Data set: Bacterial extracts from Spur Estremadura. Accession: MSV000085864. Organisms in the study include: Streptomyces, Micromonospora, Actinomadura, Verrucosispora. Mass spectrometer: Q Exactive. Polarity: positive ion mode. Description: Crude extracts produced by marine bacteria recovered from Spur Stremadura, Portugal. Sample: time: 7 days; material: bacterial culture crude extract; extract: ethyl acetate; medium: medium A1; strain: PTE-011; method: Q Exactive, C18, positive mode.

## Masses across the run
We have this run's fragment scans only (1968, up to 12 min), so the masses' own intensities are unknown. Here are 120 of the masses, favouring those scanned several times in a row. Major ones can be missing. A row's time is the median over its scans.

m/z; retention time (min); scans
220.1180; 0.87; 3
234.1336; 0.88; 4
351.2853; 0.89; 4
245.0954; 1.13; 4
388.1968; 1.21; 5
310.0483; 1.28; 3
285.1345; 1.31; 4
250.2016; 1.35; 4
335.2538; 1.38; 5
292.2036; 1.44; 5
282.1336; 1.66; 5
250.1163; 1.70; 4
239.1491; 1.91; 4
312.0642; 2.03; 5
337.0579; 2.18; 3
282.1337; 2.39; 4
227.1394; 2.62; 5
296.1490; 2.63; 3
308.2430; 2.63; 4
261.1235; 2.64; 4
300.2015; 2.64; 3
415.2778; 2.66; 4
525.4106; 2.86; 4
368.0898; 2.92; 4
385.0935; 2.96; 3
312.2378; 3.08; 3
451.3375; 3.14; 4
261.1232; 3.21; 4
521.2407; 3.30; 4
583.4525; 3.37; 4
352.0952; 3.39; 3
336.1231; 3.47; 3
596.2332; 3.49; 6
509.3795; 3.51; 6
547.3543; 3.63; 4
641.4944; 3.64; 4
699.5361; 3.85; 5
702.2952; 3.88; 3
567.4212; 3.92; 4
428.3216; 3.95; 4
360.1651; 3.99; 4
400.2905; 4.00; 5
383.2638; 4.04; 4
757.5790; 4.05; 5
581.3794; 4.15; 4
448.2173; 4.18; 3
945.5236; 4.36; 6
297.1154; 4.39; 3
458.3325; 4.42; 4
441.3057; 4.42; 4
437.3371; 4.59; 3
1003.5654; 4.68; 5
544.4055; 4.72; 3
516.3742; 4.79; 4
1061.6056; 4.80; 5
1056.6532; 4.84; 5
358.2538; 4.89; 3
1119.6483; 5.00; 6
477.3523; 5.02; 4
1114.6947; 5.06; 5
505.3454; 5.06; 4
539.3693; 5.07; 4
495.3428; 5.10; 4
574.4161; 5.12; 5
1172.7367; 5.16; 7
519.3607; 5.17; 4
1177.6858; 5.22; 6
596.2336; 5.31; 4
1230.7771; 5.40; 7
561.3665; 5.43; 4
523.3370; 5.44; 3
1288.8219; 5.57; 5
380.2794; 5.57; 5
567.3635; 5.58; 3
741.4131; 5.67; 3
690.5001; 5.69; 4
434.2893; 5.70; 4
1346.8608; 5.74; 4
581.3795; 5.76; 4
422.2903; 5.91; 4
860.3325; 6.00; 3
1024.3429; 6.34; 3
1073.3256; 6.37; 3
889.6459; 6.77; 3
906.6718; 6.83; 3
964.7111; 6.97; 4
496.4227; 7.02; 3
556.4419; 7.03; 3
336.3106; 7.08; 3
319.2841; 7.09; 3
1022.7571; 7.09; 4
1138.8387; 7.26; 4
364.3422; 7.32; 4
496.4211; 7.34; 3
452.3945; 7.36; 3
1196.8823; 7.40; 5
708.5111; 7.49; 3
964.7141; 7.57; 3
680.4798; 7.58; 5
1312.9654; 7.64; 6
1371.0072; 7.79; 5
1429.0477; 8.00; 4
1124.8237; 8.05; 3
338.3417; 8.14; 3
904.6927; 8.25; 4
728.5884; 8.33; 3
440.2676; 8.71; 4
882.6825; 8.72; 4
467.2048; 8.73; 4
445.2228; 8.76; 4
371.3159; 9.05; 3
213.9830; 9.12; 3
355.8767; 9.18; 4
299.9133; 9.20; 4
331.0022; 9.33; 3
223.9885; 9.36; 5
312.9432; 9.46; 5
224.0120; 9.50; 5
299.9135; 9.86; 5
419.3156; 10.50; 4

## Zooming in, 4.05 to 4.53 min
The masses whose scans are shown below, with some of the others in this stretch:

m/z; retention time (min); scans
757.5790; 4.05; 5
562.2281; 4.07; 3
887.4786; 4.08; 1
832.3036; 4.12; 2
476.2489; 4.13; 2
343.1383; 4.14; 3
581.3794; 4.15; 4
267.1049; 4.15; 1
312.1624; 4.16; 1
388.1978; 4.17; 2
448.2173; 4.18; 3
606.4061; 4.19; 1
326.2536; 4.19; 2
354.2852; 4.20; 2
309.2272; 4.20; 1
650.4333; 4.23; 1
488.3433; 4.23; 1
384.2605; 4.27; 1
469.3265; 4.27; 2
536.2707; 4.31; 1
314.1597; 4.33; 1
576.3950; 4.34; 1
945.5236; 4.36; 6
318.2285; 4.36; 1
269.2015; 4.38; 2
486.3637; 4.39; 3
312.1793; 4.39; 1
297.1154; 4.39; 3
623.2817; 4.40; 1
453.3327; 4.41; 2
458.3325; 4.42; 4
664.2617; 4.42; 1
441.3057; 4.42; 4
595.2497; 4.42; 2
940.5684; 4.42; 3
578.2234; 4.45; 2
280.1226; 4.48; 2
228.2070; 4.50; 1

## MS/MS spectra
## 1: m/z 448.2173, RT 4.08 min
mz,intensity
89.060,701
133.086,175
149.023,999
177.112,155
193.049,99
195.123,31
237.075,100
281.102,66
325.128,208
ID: Likely formula C20H30O10 ([M+NH4]+, ion C20H34NO10+). Likely class: Benzene and substituted derivatives.
Ranked candidates for C20H30O10 [M+NH4]+: O=C(OCCOCCOCCO)c1ccccc1C(=O)OCCOCCOCCO: 0.43; O=C(OCCOCCOCCO)c1ccc(C(=O)OCCOCCOCCO)cc1: 0.06; O=C(OCCOCCO)c1ccccc1C(=O)OCCOCCOCCOCCO (in silico): 0.05; something else: 0.46
Annotated peaks: 237.075 C12H13O5+; 193.049 C10H9O4+; 177.112 C8H17O4+; 149.023 C8H5O3+; 133.086 C6H13O3+; 89.060 C4H9O2+

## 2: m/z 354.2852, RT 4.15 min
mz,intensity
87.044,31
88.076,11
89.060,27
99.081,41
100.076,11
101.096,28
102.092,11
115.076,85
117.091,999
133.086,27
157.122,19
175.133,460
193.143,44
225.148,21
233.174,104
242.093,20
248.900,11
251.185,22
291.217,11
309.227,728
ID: Likely formula C17H36O6 ([M+NH4]+, ion C17H40NO6+). Likely class: Organooxygen compounds.
Ranked candidates for C17H36O6 [M+NH4]+: CCOCC(C)OCC(C)OCC(C)OCC(C)OCC(C)O: 0.43; CCOC(C)COC(C)COC(C)COC(C)COC(C)CO: 0.11; CCOCCCOCCCOCCCOCCCOCCCO (in silico): 0.03; something else: 0.43
Annotated peaks: 309.227 C15H33O6+; 193.143 C9H21O4+; 175.133 C9H19O3+; 117.091 C6H13O2+; 115.076 C6H11O2+; 99.081 C6H11O+

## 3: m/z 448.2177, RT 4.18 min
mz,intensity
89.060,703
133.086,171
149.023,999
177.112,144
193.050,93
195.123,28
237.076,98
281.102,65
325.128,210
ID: Likely formula C20H30O10 ([M+NH4]+, ion C20H34NO10+). Likely class: Benzene and substituted derivatives.
Ranked candidates for C20H30O10 [M+NH4]+: O=C(OCCOCCOCCO)c1ccccc1C(=O)OCCOCCOCCO: 0.43; O=C(OCCOCCOCCO)c1ccc(C(=O)OCCOCCOCCO)cc1: 0.06; O=C(OCCOCCO)c1ccccc1C(=O)OCCOCCOCCOCCO (in silico): 0.05; something else: 0.46
Annotated peaks: 237.076 C12H13O5+; 193.050 C10H9O4+; 177.112 C8H17O4+; 149.023 C8H5O3+; 133.086 C6H13O3+; 89.060 C4H9O2+

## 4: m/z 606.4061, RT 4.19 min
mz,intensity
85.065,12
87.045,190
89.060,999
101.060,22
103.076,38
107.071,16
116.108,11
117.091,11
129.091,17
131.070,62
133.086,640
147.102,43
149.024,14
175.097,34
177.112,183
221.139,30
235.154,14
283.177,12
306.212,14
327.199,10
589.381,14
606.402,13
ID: Likely formula C27H56O13 ([M+NH4]+, ion C27H60NO13+). Likely class: Organooxygen compounds.
Annotated peaks: 606.402 precursor; 177.112 C8H17O4+; 147.102 C7H15O3+; 133.086 C6H13O3+; 131.070 C6H11O3+; 89.060 C4H9O2+; 87.045 C4H7O2+

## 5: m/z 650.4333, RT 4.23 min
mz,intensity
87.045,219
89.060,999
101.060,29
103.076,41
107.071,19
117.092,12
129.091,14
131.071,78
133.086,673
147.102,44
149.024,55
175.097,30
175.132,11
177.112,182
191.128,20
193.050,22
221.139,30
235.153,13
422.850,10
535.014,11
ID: Likely formula C29H60O14 ([M+NH4]+, ion C29H64NO14+). Likely class: Organooxygen compounds.
Annotated peaks: 177.112 C8H17O4+; 149.024 C8H5O3+; 147.102 C7H15O3+; 133.086 C6H13O3+; 131.071 C6H11O3+; 103.076 C5H11O2+; 89.060 C4H9O2+; 87.045 C4H7O2+

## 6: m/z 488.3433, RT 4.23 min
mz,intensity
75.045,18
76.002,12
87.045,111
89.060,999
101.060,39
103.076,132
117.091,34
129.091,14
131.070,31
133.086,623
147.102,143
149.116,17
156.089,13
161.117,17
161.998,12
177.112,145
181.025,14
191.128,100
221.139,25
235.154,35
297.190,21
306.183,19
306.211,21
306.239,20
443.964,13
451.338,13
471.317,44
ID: Likely formula C22H46O10 ([M+NH4]+, ion C22H50NO10+). Likely class: Organooxygen compounds.
Ranked candidates for C22H46O10 [M+NH4]+: CCCOCCOCCOCCOCCOCCOCCOCCOCCOCCOC: 0.28; COCCOCCOCCOCCOCCOCCOCCOCCOCCOC(C)C: 0.11; something else: 0.61
Annotated peaks: 471.317 C22H47O10+; 191.128 C9H19O4+; 177.112 C8H17O4+; 147.102 C7H15O3+; 133.086 C6H13O3+; 103.076 C5H11O2+; 89.060 C4H9O2+; 87.045 C4H7O2+

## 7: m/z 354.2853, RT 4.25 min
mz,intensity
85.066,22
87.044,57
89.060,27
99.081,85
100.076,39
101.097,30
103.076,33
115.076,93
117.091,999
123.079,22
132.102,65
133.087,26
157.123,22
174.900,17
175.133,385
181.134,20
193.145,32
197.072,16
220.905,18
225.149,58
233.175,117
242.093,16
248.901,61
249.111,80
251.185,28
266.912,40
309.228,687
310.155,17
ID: Likely formula C17H36O6 ([M+NH4]+, ion C17H40NO6+). Likely class: Organooxygen compounds.
Ranked candidates for C17H36O6 [M+NH4]+: CCOCC(C)OCC(C)OCC(C)OCC(C)OCC(C)O: 0.43; CCOC(C)COC(C)COC(C)COC(C)COC(C)CO: 0.11; CCOCCCOCCCOCCCOCCCOCCCO (in silico): 0.03; something else: 0.43
Annotated peaks: 309.228 C15H33O6+; 175.133 C9H19O3+; 117.091 C6H13O2+; 115.076 C6H11O2+; 99.081 C6H11O+; 87.044 C4H7O2+

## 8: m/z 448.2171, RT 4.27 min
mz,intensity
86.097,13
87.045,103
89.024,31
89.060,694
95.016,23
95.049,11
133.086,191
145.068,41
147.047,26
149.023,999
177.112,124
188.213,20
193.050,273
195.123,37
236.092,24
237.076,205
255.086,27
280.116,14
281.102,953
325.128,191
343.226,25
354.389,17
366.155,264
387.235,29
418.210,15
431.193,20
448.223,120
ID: Ion formula C20H34NO10+; adduct and structure open. Likely class: Benzene and substituted derivatives.
Annotated peaks: 448.223 precursor; 366.155 C18H24NO7+; 237.076 C12H13O5+; 193.050 C10H9O4+; 177.112 C8H17O4+; 149.023 C8H5O3+; 133.086 C6H13O3+; 89.060 C4H9O2+; 87.045 C4H7O2+

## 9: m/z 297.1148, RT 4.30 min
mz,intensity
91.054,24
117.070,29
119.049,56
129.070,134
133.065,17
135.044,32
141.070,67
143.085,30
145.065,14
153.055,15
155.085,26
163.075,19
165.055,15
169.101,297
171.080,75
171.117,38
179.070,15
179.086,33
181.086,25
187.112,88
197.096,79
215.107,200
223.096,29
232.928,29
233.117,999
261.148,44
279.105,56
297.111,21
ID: Likely formula C15H20O4S ([M+H]+, ion C15H21O4S+). A better scan would help confirm this.
Annotated peaks: 279.105 C15H19O3S+; 233.117 C14H17O3+; 215.107 C14H15O2+; 197.096 C14H13O+; 187.112 C13H15O+; 171.080 C12H11O+; 169.101 C13H13+; 141.070 C11H9+; 129.070 C10H9+; 119.049 C8H7O+

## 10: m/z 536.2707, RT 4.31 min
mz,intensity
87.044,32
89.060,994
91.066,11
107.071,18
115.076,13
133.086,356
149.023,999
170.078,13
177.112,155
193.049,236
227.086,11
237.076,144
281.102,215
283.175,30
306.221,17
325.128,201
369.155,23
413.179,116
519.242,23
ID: Likely formula C24H38O12 ([M+NH4]+, ion C24H42NO12+). Likely class: Benzene and substituted derivatives.
Ranked candidates for C24H38O12 [M+NH4]+: O=C(O)c1ccccc1C(=O)OCCOCCOCCOCCOCCOCCOCCOCCO (in silico): 0.16; O=C(OCCOCCOCCOCCO)c1ccccc1C(=O)OCCOCCOCCOCCO: 0.03; something else: 0.81
Annotated peaks: 281.102 C14H17O6+; 237.076 C12H13O5+; 193.049 C10H9O4+; 177.112 C8H17O4+; 149.023 C8H5O3+; 133.086 C6H13O3+; 89.060 C4H9O2+

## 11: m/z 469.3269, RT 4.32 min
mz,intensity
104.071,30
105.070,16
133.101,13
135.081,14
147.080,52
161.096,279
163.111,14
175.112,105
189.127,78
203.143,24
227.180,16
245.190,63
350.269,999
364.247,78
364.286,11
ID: Formula candidates: C25H45N2O6+ 0.81. If C25H45N2O6+: fragment formulas: 350.269 C21H36NO3+, 245.190 C17H25O+, 189.127 C13H17O+, 175.112 C12H15O+, 161.096 C11H13O+, 147.080 C10H11O+.

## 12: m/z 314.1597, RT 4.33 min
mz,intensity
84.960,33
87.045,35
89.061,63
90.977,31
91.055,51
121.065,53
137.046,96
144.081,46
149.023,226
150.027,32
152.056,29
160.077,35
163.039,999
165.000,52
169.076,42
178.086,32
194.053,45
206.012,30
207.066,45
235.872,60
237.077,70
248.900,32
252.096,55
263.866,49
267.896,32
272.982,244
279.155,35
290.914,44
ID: Best ion formula, uncertain: C15H24NO6+.
Annotated peaks: 237.077 C12H13O5+; 163.039 C9H7O3+; 149.023 C8H5O3+; 144.081 C10H10N+; 121.065 C8H9O+; 91.055 C7H7+; 89.061 C4H9O2+

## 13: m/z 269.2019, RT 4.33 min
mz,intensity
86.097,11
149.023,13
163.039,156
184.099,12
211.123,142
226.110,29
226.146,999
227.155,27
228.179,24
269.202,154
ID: Likely formula C18H24N2 ([M+H]+, ion C18H25N2+).
Ranked candidates for C18H24N2 [M+H]+: 4-N-phenyl-1-N,4-N-di(propan-2-yl)benzene-1,4-diamine, CC(C)Nc1ccc(N(c2ccccc2)C(C)C)cc1: 0.22; N-propan-2-yl-4-[4-(propan-2-ylamino)phenyl]aniline, CC(C)Nc1ccc(-c2ccc(NC(C)C)cc2)cc1: 0.03; something else: 0.75
Annotated peaks: 269.202 precursor; 226.146 C15H18N2+•; 211.123 C14H15N2+

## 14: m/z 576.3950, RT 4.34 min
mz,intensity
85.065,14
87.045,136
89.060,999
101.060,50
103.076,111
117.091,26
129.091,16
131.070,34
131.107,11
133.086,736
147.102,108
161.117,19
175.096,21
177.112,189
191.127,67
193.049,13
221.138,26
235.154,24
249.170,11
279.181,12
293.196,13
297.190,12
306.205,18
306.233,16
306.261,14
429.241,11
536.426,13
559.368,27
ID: Likely formula C26H54O12 ([M+NH4]+, ion C26H58NO12+). Likely class: Organooxygen compounds.
Ranked candidates for C26H54O12 [M+NH4]+: COCCOCCOCCOCCOCCOCCOCCOCCOCCOCCOCCOC(C)C: 0.21; CCCOCCOCCOCCOCCOCCOCCOCCOCCOCCOCCOCCOC: 0.09; CCCOCCOCCOCCOCC(COCCOCCOCCOC)OCCOCCOCCOC: 0.04; something else: 0.66
Annotated peaks: 191.127 C9H19O4+; 177.112 C8H17O4+; 147.102 C7H15O3+; 133.086 C6H13O3+; 103.076 C5H11O2+; 101.060 C5H9O2+; 89.060 C4H9O2+; 87.045 C4H7O2+

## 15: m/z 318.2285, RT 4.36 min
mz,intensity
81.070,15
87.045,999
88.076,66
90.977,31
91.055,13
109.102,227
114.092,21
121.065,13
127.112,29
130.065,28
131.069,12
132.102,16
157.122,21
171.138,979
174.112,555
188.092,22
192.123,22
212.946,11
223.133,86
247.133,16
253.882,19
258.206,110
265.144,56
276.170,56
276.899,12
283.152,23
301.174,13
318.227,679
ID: Best ion formula, uncertain: C16H32NO5+.
Annotated peaks: 318.227 precursor; 258.206 C14H28NO3+; 223.133 C13H19O3+; 174.112 C8H16NO3+; 171.138 C10H19O2+; 109.102 C8H13+; 88.076 C4H10NO+; 87.045 C4H7O2+

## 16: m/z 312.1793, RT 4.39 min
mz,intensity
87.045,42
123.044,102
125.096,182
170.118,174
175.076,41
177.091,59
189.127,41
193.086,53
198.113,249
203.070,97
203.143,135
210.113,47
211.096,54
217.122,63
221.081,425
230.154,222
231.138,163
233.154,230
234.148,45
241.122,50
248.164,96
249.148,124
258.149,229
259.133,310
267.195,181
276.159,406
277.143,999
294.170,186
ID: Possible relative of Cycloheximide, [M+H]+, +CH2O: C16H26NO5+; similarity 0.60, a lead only. Losses from the precursor: H2O to 294.170, H2O + NH3 to 277.143, 2 H2O to 276.159, 3 H2O to 258.149. Fragments with one fitting formula: 125.096 C8H13O+, 123.044 C7H7O2+.

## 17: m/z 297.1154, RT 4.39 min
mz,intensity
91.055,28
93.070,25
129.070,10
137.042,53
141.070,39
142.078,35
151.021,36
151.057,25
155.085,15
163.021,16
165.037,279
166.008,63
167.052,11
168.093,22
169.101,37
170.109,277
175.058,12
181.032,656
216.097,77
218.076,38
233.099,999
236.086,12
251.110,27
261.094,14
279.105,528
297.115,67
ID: Ion formula C15H21O4S+; adduct and structure open. Likely class: Organooxygen compounds.
Annotated peaks: 297.115 precursor; 279.105 C15H19O3S+; 233.099 C14H17OS+; 181.032 C9H9O2S+; 170.109 C13H14+•; 165.037 C9H9OS+; 137.042 C8H9S+

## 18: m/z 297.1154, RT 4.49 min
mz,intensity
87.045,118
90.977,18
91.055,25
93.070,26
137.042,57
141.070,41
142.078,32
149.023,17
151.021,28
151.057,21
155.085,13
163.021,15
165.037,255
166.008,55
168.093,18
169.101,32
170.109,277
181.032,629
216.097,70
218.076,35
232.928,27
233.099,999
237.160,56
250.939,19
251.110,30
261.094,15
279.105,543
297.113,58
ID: Likely formula C15H20O4S ([M+H]+, ion C15H21O4S+). Likely class: Organooxygen compounds.
Annotated peaks: 297.113 precursor; 279.105 C15H19O3S+; 233.099 C14H17OS+; 181.032 C9H9O2S+; 170.109 C13H14+•; 165.037 C9H9OS+; 141.070 C11H9+; 137.042 C8H9S+; 87.045 C4H7O2+

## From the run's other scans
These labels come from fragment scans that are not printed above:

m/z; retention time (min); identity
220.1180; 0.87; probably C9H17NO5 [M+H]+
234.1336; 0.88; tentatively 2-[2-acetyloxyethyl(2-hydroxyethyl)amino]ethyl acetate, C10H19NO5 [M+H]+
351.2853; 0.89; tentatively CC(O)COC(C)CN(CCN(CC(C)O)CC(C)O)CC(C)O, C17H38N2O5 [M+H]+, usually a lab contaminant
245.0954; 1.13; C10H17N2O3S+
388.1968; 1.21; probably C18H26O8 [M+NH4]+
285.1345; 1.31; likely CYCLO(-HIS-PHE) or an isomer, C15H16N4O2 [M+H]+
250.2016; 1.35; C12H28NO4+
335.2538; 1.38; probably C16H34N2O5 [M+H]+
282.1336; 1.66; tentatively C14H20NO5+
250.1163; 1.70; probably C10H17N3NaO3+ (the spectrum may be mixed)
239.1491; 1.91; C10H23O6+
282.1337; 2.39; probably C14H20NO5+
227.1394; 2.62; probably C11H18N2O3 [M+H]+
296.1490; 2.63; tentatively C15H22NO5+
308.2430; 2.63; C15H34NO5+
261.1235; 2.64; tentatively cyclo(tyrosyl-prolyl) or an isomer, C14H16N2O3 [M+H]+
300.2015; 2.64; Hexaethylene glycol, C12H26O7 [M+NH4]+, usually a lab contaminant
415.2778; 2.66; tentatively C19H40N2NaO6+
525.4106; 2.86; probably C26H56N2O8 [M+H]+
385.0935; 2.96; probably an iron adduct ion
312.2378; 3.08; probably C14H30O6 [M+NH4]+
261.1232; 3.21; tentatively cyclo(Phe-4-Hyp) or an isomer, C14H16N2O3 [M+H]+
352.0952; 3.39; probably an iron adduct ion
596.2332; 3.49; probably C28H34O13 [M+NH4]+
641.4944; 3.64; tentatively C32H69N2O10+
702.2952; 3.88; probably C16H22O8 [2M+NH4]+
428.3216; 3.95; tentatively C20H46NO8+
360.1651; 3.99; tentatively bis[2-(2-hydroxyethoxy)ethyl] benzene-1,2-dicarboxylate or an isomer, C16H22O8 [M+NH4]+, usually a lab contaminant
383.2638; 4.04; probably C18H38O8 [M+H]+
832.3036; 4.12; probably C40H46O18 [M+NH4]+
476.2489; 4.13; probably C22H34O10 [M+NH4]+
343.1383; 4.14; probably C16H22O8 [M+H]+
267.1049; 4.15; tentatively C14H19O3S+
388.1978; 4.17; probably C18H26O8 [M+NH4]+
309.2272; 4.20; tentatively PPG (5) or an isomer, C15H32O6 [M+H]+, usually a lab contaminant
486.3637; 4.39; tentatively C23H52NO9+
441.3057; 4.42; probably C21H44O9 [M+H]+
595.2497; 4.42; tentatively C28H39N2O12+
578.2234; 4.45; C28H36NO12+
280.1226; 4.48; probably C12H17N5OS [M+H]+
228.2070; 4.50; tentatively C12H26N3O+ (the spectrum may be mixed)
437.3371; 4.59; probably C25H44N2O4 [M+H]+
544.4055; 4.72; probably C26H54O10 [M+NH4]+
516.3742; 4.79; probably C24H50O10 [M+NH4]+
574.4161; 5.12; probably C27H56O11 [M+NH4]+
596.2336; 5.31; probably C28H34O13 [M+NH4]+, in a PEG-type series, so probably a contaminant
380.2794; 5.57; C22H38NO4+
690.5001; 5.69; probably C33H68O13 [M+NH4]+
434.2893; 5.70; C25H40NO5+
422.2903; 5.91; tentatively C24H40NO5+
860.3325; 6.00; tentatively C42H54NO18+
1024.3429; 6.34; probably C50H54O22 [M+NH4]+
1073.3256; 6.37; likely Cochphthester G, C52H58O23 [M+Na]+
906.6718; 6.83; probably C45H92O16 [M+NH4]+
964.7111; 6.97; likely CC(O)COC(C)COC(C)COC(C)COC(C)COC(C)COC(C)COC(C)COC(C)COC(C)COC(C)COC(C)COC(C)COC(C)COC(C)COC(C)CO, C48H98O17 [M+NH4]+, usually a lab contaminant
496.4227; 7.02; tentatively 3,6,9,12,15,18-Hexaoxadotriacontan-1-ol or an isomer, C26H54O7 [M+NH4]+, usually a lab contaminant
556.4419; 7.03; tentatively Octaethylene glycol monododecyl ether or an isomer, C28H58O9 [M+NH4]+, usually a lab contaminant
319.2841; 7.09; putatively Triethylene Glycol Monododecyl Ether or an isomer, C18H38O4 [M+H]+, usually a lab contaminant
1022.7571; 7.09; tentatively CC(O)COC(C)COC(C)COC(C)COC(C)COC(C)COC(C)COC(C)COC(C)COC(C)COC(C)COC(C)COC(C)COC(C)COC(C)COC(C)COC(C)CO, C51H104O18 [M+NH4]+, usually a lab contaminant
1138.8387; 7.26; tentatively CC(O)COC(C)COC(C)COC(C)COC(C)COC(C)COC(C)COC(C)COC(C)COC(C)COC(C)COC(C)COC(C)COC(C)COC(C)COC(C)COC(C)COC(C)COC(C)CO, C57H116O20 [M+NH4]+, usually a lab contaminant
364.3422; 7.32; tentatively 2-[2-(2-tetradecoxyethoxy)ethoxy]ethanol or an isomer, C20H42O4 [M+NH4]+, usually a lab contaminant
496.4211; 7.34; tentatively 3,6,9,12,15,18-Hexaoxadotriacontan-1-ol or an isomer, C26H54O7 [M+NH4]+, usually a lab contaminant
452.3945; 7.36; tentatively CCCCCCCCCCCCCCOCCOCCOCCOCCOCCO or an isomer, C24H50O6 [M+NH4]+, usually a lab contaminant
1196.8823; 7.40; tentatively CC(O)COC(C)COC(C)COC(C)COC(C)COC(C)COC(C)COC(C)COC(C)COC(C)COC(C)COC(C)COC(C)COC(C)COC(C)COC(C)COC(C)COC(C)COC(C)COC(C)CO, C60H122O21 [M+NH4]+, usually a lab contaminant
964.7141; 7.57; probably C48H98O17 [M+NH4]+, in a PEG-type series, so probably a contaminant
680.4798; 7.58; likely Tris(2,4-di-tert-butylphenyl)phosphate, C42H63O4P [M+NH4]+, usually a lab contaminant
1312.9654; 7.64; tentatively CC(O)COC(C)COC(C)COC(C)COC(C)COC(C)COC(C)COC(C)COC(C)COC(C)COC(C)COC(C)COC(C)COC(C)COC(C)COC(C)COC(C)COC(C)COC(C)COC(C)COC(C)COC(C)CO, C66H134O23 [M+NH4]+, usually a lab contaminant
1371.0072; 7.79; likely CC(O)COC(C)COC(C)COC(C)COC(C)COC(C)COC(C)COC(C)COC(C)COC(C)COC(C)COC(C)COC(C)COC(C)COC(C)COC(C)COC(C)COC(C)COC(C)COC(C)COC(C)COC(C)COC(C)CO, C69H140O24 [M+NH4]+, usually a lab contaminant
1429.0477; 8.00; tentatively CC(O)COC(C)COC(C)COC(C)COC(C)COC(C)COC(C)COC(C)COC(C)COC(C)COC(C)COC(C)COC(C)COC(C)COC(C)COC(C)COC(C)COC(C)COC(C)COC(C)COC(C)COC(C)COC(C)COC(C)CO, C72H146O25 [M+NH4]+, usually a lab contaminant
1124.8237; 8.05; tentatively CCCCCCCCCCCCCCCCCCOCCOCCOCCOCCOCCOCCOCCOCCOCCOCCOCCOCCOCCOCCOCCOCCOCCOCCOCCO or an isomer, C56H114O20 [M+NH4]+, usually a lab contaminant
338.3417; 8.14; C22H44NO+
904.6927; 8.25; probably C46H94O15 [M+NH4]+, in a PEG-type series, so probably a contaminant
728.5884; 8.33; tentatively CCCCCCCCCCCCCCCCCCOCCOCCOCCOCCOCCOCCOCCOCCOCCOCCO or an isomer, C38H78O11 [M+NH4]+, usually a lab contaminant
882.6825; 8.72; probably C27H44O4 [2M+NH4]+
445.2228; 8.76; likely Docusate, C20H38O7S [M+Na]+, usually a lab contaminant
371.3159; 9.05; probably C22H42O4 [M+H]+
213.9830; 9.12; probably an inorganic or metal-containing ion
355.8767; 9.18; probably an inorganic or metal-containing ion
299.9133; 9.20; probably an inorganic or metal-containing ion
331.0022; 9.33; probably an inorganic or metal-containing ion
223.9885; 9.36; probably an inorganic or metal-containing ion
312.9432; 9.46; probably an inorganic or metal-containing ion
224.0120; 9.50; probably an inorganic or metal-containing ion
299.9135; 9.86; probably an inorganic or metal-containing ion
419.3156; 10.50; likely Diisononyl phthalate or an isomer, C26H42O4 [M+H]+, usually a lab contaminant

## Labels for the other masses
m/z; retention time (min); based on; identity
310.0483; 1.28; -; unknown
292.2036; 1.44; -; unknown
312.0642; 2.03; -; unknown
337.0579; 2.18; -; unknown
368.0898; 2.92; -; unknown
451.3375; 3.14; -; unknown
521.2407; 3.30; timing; probably [2M+H]+ of the molecule that gives 261.1232 (tentatively cyclo(Phe-4-Hyp) or an isomer)
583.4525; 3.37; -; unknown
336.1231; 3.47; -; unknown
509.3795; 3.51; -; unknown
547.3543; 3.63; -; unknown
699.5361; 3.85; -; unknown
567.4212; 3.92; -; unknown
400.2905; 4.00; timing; probably [M+NH4]+ of the molecule that gives 383.2638 (C18H38O8)
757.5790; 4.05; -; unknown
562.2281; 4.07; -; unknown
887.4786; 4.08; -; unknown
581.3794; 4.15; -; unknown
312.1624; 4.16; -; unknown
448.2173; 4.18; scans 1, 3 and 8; probably C20H30O10 [M+NH4]+
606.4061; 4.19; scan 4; probably C27H56O13 [M+NH4]+
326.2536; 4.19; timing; probably [M+NH4]+ of the molecule that gives 309.2272 (tentatively PPG (5) or an isomer), usually a lab contaminant
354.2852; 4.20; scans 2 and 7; probably C17H36O6 [M+NH4]+
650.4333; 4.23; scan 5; probably C29H60O14 [M+NH4]+
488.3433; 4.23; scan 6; probably C22H46O10 [M+NH4]+
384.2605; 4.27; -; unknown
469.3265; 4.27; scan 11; unknown
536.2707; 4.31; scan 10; probably C24H38O12 [M+NH4]+
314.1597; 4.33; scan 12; tentatively C15H24NO6+
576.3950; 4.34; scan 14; probably C26H54O12 [M+NH4]+
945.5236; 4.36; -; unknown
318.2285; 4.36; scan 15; tentatively C16H32NO5+
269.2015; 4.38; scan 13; probably C18H24N2 [M+H]+
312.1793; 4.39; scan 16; unknown
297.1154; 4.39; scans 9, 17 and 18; probably C15H20O4S [M+H]+
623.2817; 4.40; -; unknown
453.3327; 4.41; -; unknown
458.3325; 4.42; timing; probably [M+NH4]+ of the molecule that gives 441.3057 (C21H44O9)
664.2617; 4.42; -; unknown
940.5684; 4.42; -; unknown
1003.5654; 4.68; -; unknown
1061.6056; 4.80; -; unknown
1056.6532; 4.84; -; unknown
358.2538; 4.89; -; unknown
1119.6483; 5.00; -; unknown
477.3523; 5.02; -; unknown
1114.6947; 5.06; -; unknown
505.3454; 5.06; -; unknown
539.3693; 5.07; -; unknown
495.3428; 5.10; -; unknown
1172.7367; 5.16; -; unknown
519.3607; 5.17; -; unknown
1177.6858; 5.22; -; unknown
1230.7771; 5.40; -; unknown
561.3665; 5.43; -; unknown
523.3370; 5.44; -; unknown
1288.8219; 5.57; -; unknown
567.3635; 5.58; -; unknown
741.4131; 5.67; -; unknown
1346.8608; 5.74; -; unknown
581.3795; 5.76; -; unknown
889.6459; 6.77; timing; probably [M+H]+ of the molecule that gives 906.6718 (C45H92O16)
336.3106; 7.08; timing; probably [M+NH4]+ of the molecule that gives 319.2841 (putatively Triethylene Glycol Monododecyl Ether or an isomer), usually a lab contaminant
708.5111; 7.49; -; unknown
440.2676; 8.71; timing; probably [M+NH4]+ of the molecule that gives 445.2228 (likely Docusate), usually a lab contaminant
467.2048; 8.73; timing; probably [M+2Na-H]+ of the molecule that gives 445.2228 (likely Docusate), usually a lab contaminant

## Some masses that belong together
- At 3.21 min, 2 masses probably come from one molecule, tentatively cyclo(Phe-4-Hyp) or an isomer (C14H16N2O3): 261.1232 [M+H]+ and 521.2407 [2M+H]+.
- At 4.04 min, 2 masses probably come from one molecule, C18H38O8: 383.2638 [M+H]+ and 400.2905 [M+NH4]+.
- At 4.20 min, 2 masses probably come from one molecule, tentatively PPG (5) or an isomer (C15H32O6), usually a lab contaminant: 309.2272 [M+H]+ and 326.2536 [M+NH4]+.
- At 4.42 min, 2 masses probably come from one molecule, C21H44O9: 441.3057 [M+H]+ and 458.3325 [M+NH4]+.
- At 6.83 min, 2 masses probably come from one molecule, C45H92O16: 906.6718 [M+NH4]+ and 889.6459 [M+H]+.
- At 7.09 min, 2 masses probably come from one molecule, putatively Triethylene Glycol Monododecyl Ether or an isomer (C18H38O4), usually a lab contaminant: 319.2841 [M+H]+ and 336.3106 [M+NH4]+.
- At 8.76 min, 3 masses probably come from one molecule, likely Docusate (C20H38O7S), usually a lab contaminant: 445.2228 [M+Na]+, 440.2676 [M+NH4]+ and 467.2048 [M+2Na-H]+.